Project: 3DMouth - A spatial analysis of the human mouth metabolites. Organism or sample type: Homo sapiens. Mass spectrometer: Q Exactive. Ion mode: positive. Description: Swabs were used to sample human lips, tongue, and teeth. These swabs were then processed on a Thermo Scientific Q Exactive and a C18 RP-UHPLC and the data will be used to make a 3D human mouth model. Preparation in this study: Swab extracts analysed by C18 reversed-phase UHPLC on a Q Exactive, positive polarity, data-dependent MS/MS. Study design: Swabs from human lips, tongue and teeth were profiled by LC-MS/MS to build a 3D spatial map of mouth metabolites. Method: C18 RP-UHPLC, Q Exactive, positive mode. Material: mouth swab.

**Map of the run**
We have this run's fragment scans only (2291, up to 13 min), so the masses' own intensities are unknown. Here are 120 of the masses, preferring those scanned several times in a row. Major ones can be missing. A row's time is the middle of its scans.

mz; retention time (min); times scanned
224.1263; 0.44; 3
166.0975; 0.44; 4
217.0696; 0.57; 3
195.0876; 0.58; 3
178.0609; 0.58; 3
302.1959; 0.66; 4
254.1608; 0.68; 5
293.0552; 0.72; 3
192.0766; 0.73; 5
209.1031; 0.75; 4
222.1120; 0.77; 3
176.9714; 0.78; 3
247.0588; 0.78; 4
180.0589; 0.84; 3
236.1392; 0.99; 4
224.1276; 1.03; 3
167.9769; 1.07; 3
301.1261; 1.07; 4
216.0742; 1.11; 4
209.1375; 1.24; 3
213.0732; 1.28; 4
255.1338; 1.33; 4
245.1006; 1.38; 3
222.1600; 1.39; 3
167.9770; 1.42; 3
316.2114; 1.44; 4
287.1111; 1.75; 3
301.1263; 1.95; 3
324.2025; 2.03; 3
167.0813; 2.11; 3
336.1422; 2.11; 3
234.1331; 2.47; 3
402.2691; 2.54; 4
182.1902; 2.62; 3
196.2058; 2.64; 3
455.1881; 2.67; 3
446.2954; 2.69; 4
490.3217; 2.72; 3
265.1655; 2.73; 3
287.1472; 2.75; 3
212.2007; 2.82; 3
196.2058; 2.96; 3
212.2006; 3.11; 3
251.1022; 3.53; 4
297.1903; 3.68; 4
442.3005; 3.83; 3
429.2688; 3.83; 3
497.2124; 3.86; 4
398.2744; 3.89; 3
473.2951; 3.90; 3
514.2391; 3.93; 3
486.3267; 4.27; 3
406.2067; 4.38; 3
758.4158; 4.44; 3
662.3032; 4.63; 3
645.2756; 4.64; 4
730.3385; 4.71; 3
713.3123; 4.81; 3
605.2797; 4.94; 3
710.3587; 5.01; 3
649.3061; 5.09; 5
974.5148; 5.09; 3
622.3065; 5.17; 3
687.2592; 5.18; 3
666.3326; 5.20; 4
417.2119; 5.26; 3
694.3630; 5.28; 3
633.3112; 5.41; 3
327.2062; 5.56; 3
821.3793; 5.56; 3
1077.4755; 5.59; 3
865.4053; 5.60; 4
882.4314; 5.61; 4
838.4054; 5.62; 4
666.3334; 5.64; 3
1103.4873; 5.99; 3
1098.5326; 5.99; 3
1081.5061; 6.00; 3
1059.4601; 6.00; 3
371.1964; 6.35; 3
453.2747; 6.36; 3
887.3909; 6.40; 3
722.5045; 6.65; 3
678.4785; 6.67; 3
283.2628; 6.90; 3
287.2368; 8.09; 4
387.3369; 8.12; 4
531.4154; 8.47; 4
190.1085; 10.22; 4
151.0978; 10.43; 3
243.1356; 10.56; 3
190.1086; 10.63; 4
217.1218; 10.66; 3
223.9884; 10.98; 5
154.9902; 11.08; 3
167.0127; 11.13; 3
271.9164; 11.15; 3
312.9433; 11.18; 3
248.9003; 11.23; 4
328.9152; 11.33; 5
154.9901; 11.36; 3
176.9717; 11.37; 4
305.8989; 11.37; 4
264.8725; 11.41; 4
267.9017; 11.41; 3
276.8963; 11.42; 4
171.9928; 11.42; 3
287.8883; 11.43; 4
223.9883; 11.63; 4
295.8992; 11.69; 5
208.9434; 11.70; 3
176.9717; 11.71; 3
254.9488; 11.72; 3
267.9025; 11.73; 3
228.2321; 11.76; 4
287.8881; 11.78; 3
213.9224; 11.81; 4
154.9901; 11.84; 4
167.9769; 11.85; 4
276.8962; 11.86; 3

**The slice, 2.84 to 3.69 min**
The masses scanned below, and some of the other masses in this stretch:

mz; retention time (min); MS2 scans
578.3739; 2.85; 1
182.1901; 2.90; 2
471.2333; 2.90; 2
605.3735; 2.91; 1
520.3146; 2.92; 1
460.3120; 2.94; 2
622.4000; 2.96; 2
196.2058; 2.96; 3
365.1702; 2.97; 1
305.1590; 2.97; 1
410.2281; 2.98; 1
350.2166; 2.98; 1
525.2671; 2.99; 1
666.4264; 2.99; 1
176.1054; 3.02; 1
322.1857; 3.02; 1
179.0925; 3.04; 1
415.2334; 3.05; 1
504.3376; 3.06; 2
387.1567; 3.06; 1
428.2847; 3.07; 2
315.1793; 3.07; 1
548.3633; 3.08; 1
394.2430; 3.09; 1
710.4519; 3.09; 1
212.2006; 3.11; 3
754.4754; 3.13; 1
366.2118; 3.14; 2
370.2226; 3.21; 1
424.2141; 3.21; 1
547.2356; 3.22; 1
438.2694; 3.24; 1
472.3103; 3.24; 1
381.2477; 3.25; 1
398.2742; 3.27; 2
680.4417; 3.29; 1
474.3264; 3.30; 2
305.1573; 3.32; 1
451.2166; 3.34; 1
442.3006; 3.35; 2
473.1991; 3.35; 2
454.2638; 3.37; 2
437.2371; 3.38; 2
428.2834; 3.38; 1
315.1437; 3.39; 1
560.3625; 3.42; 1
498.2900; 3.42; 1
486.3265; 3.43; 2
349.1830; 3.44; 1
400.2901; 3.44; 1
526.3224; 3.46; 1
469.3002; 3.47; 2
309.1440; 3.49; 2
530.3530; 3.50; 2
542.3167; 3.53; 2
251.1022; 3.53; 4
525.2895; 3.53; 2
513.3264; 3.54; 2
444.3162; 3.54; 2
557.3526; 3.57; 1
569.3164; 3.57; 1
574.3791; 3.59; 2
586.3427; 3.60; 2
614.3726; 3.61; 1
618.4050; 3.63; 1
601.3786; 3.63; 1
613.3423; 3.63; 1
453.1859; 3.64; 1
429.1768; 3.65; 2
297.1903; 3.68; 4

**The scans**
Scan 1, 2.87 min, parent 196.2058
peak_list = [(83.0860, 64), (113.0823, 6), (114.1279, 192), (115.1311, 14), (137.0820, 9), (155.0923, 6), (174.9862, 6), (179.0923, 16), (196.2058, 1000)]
Assigned product ions: 114.1279 C7H16N+, 83.0860 C6H11+. Likely N,N-Dicyclohexylmethylamine, CN(C1CCCCC1)C1CCCCC1 (C13H25N, [M+H]+). Estimated probability 0.71.
Structure candidates for C13H25N [M+H]+, most likely first:
  0.71 N,N-Dicyclohexylmethylamine, CN(C1CCCCC1)C1CCCCC1
  0.08 N-hept-6-enylcyclohexanamine, C=CCCCCCNC1CCCCC1
  0.21 other

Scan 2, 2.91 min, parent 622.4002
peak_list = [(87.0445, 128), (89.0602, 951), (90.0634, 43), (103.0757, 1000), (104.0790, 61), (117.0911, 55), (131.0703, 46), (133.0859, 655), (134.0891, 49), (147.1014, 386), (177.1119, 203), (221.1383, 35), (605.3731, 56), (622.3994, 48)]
[M+NH4]+ of C27H56O14; best candidate, uncertain: COCCOCCOCCOCCOCCOCCOCCOCCOCCOCCOCCOCCOCCO. Estimated probability 0.65.
Structure candidates for C27H56O14 [M+NH4]+, most likely first:
  0.65 COCCOCCOCCOCCOCCOCCOCCOCCOCCOCCOCCOCCOCCO
  0.35 other

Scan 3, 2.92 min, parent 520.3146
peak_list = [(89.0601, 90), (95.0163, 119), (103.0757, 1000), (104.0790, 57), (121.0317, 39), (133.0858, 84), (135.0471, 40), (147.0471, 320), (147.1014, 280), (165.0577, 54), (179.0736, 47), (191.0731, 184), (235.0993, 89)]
Best ion formula, uncertain: C22H50NO10S+. Estimated probability 0.85.

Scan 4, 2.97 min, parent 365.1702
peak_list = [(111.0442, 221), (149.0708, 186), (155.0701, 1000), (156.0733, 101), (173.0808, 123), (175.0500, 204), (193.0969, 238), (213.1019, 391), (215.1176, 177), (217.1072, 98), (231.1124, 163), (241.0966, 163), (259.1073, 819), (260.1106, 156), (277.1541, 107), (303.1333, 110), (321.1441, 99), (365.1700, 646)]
Likely formula C18H24N2O6 ([M+H]+, ion C18H25N2O6+). Estimated probability 0.89.

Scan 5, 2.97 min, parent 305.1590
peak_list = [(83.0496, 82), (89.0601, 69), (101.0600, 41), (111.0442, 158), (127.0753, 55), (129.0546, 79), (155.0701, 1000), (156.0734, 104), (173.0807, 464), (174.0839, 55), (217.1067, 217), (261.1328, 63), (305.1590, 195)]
Fragments: 217.1067 C10H17O5+, 173.0807 C8H13O4+. Likely formula C14H24O7 ([M+H]+, ion C14H25O7+). Estimated probability 0.87.
Structure candidates, most likely first:
  0.37 1,4,7,10,13-pentaoxacyclononadecane-14,19-dione, O=C1CCCCC(=O)OCCOCCOCCOCCO1 as [M+H]+
  0.08 bis[2-(2-hydroxyethoxy)ethyl] hexanedioate, O=C(CCCCC(=O)OCCOCCO)OCCOCCO as [M+H-H2O]+
  0.55 other

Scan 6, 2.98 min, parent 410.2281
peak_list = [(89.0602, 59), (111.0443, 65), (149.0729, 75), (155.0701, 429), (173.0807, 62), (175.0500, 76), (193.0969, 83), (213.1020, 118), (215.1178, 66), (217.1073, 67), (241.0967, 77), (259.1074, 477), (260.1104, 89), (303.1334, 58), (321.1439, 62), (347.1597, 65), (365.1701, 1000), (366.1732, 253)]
Fragments: 365.1701 C18H25N2O6+, 213.1020 C13H13N2O+, 193.0969 C10H13N2O2+, 175.0500 C9H7N2O2+. Best ion formula, uncertain: C20H32N3O6+. Estimated probability 0.53.

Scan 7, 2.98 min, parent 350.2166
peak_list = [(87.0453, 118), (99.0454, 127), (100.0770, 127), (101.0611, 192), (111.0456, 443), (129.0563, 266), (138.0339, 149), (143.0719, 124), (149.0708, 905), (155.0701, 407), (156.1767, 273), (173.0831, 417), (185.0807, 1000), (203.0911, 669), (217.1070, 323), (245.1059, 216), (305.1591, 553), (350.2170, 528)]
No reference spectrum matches. No confident formula. Neutral losses: C2H7N to 305.1591. By mass alone: 111.0456 C6H7O2+, 101.0611 C5H9O2+, 100.0770 C5H10NO+, 99.0454 C5H7O2+, 87.0453 C4H7O2+.

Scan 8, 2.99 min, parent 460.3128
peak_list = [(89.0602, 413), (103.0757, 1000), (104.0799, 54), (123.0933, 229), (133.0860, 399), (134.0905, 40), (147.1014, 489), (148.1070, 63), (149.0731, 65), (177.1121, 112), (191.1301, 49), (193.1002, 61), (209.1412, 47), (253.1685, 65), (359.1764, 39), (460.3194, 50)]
[M+NH4]+ of C20H42O10; best candidate, uncertain: COCCOCCOCCOCCOCCOCCOCCOCCOCCOC. Estimated probability 0.65.
Structure candidates for C20H42O10 [M+NH4]+, most likely first:
  0.65 COCCOCCOCCOCCOCCOCCOCCOCCOCCOC
  0.35 other

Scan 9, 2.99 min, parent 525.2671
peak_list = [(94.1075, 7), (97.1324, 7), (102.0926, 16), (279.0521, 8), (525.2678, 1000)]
Ion formula C22H46KO11+; adduct and structure open. This ion alone may not settle the call.

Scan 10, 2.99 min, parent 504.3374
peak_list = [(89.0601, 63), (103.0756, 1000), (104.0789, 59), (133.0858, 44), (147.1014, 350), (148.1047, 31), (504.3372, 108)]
Fragment formulas: 147.1014 C7H15O3+, 103.0756 C5H11O2+. [M+NH4]+ of C22H46O11; best candidate, uncertain: COCCOCCOCCOCCOCCOCCOCCOCCOCCOCCOC. Estimated probability 0.61.
Structure candidates for C22H46O11 [M+NH4]+, most likely first:
  0.61 COCCOCCOCCOCCOCCOCCOCCOCCOCCOCCOC
  0.39 other

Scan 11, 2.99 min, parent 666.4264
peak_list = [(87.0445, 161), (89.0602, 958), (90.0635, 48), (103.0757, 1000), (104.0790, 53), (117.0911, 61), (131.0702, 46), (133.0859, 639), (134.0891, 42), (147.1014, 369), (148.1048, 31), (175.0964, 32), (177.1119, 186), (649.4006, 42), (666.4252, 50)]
Likely COCCOCCOCCOCCOCCOCCOCCOCCOCCOCCOCCOCCOCCOCCO (C29H60O15, [M+NH4]+). Estimated probability 0.72.
Structure candidates for C29H60O15 [M+NH4]+, most likely first:
  0.72 COCCOCCOCCOCCOCCOCCOCCOCCOCCOCCOCCOCCOCCOCCO
  0.28 other

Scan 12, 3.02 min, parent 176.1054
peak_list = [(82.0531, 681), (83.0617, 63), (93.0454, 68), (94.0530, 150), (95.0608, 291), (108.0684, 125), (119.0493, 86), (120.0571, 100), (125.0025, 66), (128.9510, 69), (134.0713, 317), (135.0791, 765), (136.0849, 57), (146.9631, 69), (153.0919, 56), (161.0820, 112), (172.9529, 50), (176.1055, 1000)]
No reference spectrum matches. No confident formula. By mass alone: 83.0617 C4H7N2+.

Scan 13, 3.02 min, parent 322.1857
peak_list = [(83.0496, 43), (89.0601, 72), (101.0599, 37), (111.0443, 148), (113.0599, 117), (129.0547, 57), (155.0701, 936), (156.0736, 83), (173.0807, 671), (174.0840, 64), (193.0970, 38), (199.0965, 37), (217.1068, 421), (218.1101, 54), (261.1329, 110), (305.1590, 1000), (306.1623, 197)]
Elutes with scan 5, and the two masses fit one molecule, C14H24O7, as [M+H]+ there and [M+NH4]+ here. [M+NH4]+ of C14H24O7; best candidate, uncertain: 1,4,7,10,13-pentaoxacyclononadecane-14,19-dione, O=C1CCCCC(=O)OCCOCCOCCOCCO1. Estimated probability 0.52.
Structure candidates for C14H24O7 [M+NH4]+, most likely first:
  0.52 1,4,7,10,13-pentaoxacyclononadecane-14,19-dione, O=C1CCCCC(=O)OCCOCCOCCOCCO1
  0.48 other

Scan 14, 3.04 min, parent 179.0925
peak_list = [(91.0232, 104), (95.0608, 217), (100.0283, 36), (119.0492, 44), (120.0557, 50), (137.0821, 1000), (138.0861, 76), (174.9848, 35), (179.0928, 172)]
Likely formula C8H10N4O ([M+H]+, ion C8H11N4O+). Estimated probability 0.88.

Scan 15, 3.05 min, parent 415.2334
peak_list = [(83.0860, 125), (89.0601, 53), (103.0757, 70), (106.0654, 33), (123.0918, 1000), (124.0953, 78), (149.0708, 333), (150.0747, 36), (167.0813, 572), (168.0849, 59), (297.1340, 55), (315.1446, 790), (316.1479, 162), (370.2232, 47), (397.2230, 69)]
Peaks explained: 315.1446 C16H19N4O3+, 167.0813 C8H11N2O2+, 149.0708 C8H9N2O+, 123.0918 C7H11N2+, 103.0757 C5H11O2+, 83.0860 C6H11+. Best ion formula, uncertain: C22H31N4O4+. Estimated probability 0.78.

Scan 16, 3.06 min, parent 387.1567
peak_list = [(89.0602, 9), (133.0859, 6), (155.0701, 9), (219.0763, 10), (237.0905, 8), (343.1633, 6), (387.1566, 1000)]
Best ion formula, uncertain: C18H24N2NaO6+. This ion alone may not settle the call. Estimated probability 0.61.

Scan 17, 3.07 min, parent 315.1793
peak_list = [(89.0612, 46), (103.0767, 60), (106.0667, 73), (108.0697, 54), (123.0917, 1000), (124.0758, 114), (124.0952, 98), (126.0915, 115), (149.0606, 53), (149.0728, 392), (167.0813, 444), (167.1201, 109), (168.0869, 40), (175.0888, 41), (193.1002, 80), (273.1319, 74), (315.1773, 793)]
Ion formula C14H28NaO6+; adduct and structure open. This ion alone may not settle the call. Much of the strong signal is not assigned to this ion.

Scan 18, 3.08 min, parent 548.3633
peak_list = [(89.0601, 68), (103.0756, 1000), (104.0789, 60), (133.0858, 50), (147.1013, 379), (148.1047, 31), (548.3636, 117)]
[M+NH4]+ of C24H50O12; best candidate, uncertain: COCCOCCOCCOCCOCCOCCOCCOCCOCCOCCOCCOC. Estimated probability 0.56.
Structure candidates for C24H50O12 [M+NH4]+, most likely first:
  0.56 COCCOCCOCCOCCOCCOCCOCCOCCOCCOCCOCCOC
  0.44 other

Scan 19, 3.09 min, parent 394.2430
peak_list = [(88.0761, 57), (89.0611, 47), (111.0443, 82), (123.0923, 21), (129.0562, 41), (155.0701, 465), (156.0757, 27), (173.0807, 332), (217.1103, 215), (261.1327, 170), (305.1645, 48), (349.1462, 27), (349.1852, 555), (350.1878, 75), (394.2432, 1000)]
Best ion formula, uncertain: C18H36NO8+. A better scan would help confirm this. Estimated probability 0.79.

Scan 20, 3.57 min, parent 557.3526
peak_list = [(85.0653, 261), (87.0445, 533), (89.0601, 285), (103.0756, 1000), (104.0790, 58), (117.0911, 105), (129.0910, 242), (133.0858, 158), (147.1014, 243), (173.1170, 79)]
[M+H]+ of C26H52O12; best candidate, uncertain: C=CCOCCOCCOCCOCCOCCOCCOCCOCCOCCOCCOCCOC. Estimated probability 0.61.
Structure candidates for C26H52O12 [M+H]+, most likely first:
  0.61 C=CCOCCOCCOCCOCCOCCOCCOCCOCCOCCOCCOCCOC
  0.06 COCCOCCOCCOCCOCCOCCOCCOCCOCCOCCOC1CCCCO1
  0.03 C=COCCCOCCOCCOCCOCCOCCOCCOCCOCCOCCOCCOC
  0.30 other

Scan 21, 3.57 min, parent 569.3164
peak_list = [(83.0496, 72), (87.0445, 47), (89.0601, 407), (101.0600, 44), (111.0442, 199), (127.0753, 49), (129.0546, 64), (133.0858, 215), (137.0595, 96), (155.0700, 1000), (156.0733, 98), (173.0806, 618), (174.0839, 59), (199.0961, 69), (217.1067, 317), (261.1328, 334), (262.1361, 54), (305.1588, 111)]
Likely formula C26H48O13 ([M+H]+, ion C26H49O13+). Estimated probability 0.90.

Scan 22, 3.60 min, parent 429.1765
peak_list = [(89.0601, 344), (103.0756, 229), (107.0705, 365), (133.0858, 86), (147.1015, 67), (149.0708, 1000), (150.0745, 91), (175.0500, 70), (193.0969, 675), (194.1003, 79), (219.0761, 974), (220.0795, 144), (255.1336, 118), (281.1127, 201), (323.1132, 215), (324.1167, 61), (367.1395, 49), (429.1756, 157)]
Best ion formula, uncertain: C21H25N4O6+. Estimated probability 0.56.
Structure candidates for C21H24N4O6 [M+H]+, most likely first:
  0.14 Cc1ccc(NC(=O)Nc2ccc(C)c(NC(=O)OCCOCCO)c2)cc1N=C=O (in silico)
  0.86 other

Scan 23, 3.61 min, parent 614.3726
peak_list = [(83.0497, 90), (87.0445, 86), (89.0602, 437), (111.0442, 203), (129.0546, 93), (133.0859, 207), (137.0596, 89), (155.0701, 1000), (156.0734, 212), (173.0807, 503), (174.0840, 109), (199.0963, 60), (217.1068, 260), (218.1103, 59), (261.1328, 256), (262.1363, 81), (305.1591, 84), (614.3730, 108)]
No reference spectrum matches. No confident formula. By mass alone: 89.0602 C4H9O2+, 87.0445 C4H7O2+.

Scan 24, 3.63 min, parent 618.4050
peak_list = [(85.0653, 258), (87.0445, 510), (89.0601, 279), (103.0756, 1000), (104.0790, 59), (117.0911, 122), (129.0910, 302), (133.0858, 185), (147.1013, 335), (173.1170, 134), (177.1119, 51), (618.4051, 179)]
Fragments: 147.1013 C7H15O3+, 103.0756 C5H11O2+, 87.0445 C4H7O2+. [M+NH4]+ of C28H56O13; best candidate, uncertain: C=CCOCCOCCOCCOCCOCCOCCOCCOCCOCCOCCOCCOCCOC. Estimated probability 0.58. Class: Organooxygen compounds.
Structure candidates for C28H56O13 [M+NH4]+, most likely first:
  0.58 C=CCOCCOCCOCCOCCOCCOCCOCCOCCOCCOCCOCCOCCOC
  0.05 COCCOCCOCCOCCOCCOCCOCCOCCOCCOCCOCCOC1CCCCO1
  0.03 C=COCCCOCCOCCOCCOCCOCCOCCOCCOCCOCCOCCOCCOC
  0.34 other

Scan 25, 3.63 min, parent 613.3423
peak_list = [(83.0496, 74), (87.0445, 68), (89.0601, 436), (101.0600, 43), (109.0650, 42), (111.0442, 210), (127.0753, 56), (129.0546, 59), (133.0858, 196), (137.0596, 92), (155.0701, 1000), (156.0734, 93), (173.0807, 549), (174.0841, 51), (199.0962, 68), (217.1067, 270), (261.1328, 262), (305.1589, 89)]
Likely formula C28H52O14 ([M+H]+, ion C28H53O14+). Estimated probability 0.90.

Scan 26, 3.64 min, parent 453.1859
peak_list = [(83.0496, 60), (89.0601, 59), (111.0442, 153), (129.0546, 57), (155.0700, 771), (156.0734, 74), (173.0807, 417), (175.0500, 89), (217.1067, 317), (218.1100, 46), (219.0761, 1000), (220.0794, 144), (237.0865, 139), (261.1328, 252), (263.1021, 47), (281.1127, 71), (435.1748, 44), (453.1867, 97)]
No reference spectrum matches. Tentative formulas, best first: C25H29N2O4S+ 0.14. By mass alone: 89.0601 C4H9O2+.

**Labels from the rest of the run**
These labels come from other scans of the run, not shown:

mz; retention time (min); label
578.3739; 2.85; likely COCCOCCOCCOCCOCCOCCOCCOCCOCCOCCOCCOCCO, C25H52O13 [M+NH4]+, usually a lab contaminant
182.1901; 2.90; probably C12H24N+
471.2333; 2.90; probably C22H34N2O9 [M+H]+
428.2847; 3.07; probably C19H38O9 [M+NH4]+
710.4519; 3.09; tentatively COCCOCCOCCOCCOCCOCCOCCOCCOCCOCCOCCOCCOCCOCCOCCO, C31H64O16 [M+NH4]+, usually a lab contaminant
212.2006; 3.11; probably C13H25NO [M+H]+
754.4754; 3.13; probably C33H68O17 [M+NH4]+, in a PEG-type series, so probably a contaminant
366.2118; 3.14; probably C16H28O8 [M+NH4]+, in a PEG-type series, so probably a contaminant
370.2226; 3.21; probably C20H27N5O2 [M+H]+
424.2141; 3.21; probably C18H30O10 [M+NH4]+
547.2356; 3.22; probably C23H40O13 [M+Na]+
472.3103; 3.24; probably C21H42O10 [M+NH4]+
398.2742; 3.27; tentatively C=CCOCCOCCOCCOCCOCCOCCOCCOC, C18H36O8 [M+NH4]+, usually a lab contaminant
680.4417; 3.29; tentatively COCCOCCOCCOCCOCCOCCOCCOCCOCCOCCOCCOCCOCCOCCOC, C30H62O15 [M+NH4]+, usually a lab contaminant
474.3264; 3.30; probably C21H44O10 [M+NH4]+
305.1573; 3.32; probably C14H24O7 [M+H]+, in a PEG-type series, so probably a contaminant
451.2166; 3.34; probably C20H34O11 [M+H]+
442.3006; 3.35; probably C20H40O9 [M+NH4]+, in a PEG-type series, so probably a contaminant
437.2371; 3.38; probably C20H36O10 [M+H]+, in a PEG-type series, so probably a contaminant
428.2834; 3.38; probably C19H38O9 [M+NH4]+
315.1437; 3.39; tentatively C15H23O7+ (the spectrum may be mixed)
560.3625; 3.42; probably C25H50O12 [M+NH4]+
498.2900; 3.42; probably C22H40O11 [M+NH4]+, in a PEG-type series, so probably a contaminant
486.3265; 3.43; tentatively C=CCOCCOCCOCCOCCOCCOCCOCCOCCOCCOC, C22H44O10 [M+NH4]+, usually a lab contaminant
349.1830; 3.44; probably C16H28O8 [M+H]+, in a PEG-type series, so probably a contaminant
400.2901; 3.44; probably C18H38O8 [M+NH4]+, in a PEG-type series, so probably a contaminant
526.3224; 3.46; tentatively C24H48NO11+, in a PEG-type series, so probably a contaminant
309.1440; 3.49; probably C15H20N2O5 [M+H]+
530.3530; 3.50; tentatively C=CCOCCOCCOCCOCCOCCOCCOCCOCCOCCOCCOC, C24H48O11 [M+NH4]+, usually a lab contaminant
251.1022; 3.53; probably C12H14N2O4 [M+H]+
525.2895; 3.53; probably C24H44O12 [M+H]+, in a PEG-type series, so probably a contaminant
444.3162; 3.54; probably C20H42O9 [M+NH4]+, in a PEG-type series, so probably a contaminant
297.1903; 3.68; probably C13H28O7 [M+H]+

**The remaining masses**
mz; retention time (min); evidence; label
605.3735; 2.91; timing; probably [M+H]+ of the molecule that gives 622.4000 (tentatively COCCOCCOCCOCCOCCOCCOCCOCCOCCOCCOCCOCCOCCO), usually a lab contaminant
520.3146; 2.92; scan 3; tentatively C22H50NO10S+
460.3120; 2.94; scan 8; tentatively COCCOCCOCCOCCOCCOCCOCCOCCOCCOC, C20H42O10 [M+NH4]+, usually a lab contaminant
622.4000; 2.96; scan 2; tentatively COCCOCCOCCOCCOCCOCCOCCOCCOCCOCCOCCOCCOCCO, C27H56O14 [M+NH4]+, usually a lab contaminant
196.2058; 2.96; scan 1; likely N,N-Dicyclohexylmethylamine, C13H25N [M+H]+, usually a lab contaminant
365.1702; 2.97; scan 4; probably C18H24N2O6 [M+H]+
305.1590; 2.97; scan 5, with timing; probably [M+H]+ of the molecule that gives 322.1857 (C14H24O7), usually a lab contaminant
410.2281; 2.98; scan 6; tentatively C20H32N3O6+
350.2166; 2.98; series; probably a PEG-type polymer or detergent, one of a series 44.026 Da apart in neutral mass
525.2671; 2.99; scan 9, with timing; probably [M+K]+ of the molecule that gives 504.3376 (tentatively COCCOCCOCCOCCOCCOCCOCCOCCOCCOCCOC), usually a lab contaminant
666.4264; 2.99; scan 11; likely COCCOCCOCCOCCOCCOCCOCCOCCOCCOCCOCCOCCOCCOCCO, C29H60O15 [M+NH4]+, usually a lab contaminant
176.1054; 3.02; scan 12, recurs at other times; no label (perhaps background, or a peak's tail)
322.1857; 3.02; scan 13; tentatively 1,4,7,10,13-pentaoxacyclononadecane-14,19-dione, C14H24O7 [M+NH4]+, usually a lab contaminant
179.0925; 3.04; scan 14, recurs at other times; probably C8H10N4O [M+H]+ (perhaps background, or a peak's tail)
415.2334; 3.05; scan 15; tentatively C22H31N4O4+
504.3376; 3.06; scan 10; tentatively COCCOCCOCCOCCOCCOCCOCCOCCOCCOCCOC, C22H46O11 [M+NH4]+, usually a lab contaminant
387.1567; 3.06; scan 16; tentatively C18H24N2NaO6+
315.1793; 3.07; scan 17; probably C14H28NaO6+ (the spectrum may be mixed)
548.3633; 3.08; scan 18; tentatively COCCOCCOCCOCCOCCOCCOCCOCCOCCOCCOCCOC, C24H50O12 [M+NH4]+, usually a lab contaminant
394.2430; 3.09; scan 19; tentatively C18H36NO8+, in a PEG-type series, so probably a contaminant
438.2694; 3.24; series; probably a PEG-type polymer or detergent, one of a series 44.026 Da apart in neutral mass
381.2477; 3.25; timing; probably [M+H]+ of the molecule that gives 398.2742 (tentatively C=CCOCCOCCOCCOCCOCCOCCOCCOC), usually a lab contaminant
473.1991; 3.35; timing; probably [M+Na]+ of the molecule that gives 451.2166 (C20H34O11)
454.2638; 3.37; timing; probably [M+NH4]+ of the molecule that gives 437.2371 (C20H36O10), in a PEG-type series, so probably a contaminant
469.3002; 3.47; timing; probably [M+H]+ of the molecule that gives 486.3265 (tentatively C=CCOCCOCCOCCOCCOCCOCCOCCOCCOCCOC), usually a lab contaminant
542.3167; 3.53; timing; probably [M+NH4]+ of the molecule that gives 525.2895 (C24H44O12), in a PEG-type series, so probably a contaminant
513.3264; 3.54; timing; probably [M+H]+ of the molecule that gives 530.3530 (tentatively C=CCOCCOCCOCCOCCOCCOCCOCCOCCOCCOCCOC), usually a lab contaminant
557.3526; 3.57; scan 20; tentatively C=CCOCCOCCOCCOCCOCCOCCOCCOCCOCCOCCOCCOC, C26H52O12 [M+H]+, usually a lab contaminant
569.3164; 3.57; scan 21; probably C26H48O13 [M+H]+, in a PEG-type series, so probably a contaminant
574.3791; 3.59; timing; probably [M+NH4]+ of the molecule that gives 557.3526 (tentatively C=CCOCCOCCOCCOCCOCCOCCOCCOCCOCCOCCOCCOC), usually a lab contaminant
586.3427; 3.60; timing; probably [M+NH4]+ of the molecule that gives 569.3164 (C26H48O13), in a PEG-type series, so probably a contaminant
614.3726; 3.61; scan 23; no label
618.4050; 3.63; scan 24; tentatively C=CCOCCOCCOCCOCCOCCOCCOCCOCCOCCOCCOCCOCCOC, C28H56O13 [M+NH4]+, usually a lab contaminant
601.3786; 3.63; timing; probably [M+H]+ of the molecule that gives 618.4050 (tentatively C=CCOCCOCCOCCOCCOCCOCCOCCOCCOCCOCCOCCOCCOC), usually a lab contaminant
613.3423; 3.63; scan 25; probably C28H52O14 [M+H]+, in a PEG-type series, so probably a contaminant
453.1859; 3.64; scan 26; no label
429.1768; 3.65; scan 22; tentatively C21H25N4O6+

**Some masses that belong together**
- At 2.96 min, 2 masses probably come from one molecule, tentatively COCCOCCOCCOCCOCCOCCOCCOCCOCCOCCOCCOCCOCCO (C27H56O14), usually a lab contaminant: 622.4000 [M+NH4]+ and 605.3735 [M+H]+.
- At 3.02 min, 2 masses probably come from one molecule, tentatively 1,4,7,10,13-pentaoxacyclononadecane-14,19-dione (C14H24O7), usually a lab contaminant: 322.1857 [M+NH4]+ and 305.1590 [M+H]+.
- At 3.06 min, 2 masses probably come from one molecule, tentatively COCCOCCOCCOCCOCCOCCOCCOCCOCCOCCOC (C22H46O11), usually a lab contaminant: 504.3376 [M+NH4]+ and 525.2671 [M+K]+.
- At 3.27 min, 2 masses probably come from one molecule, tentatively C=CCOCCOCCOCCOCCOCCOCCOCCOC (C18H36O8), usually a lab contaminant: 398.2742 [M+NH4]+ and 381.2477 [M+H]+.
- At 3.34 min, 2 masses probably come from one molecule, C20H34O11: 451.2166 [M+H]+ and 473.1991 [M+Na]+.
- At 3.38 min, 2 masses probably come from one molecule, C20H36O10, in a PEG-type series, so probably a contaminant: 437.2371 [M+H]+ and 454.2638 [M+NH4]+.
- At 3.43 min, 2 masses probably come from one molecule, tentatively C=CCOCCOCCOCCOCCOCCOCCOCCOCCOCCOC (C22H44O10), usually a lab contaminant: 486.3265 [M+NH4]+ and 469.3002 [M+H]+.
- At 3.50 min, 2 masses probably come from one molecule, tentatively C=CCOCCOCCOCCOCCOCCOCCOCCOCCOCCOCCOC (C24H48O11), usually a lab contaminant: 530.3530 [M+NH4]+ and 513.3264 [M+H]+.
- At 3.53 min, 2 masses probably come from one molecule, C24H44O12, in a PEG-type series, so probably a contaminant: 525.2895 [M+H]+ and 542.3167 [M+NH4]+.
- At 3.57 min, 2 masses probably come from one molecule, tentatively C=CCOCCOCCOCCOCCOCCOCCOCCOCCOCCOCCOCCOC (C26H52O12), usually a lab contaminant: 557.3526 [M+H]+ and 574.3791 [M+NH4]+.
- At 3.57 min, 2 masses probably come from one molecule, C26H48O13, in a PEG-type series, so probably a contaminant: 569.3164 [M+H]+ and 586.3427 [M+NH4]+.
- At 3.63 min, 2 masses probably come from one molecule, tentatively C=CCOCCOCCOCCOCCOCCOCCOCCOCCOCCOCCOCCOCCOC (C28H56O13), usually a lab contaminant: 618.4050 [M+NH4]+ and 601.3786 [M+H]+.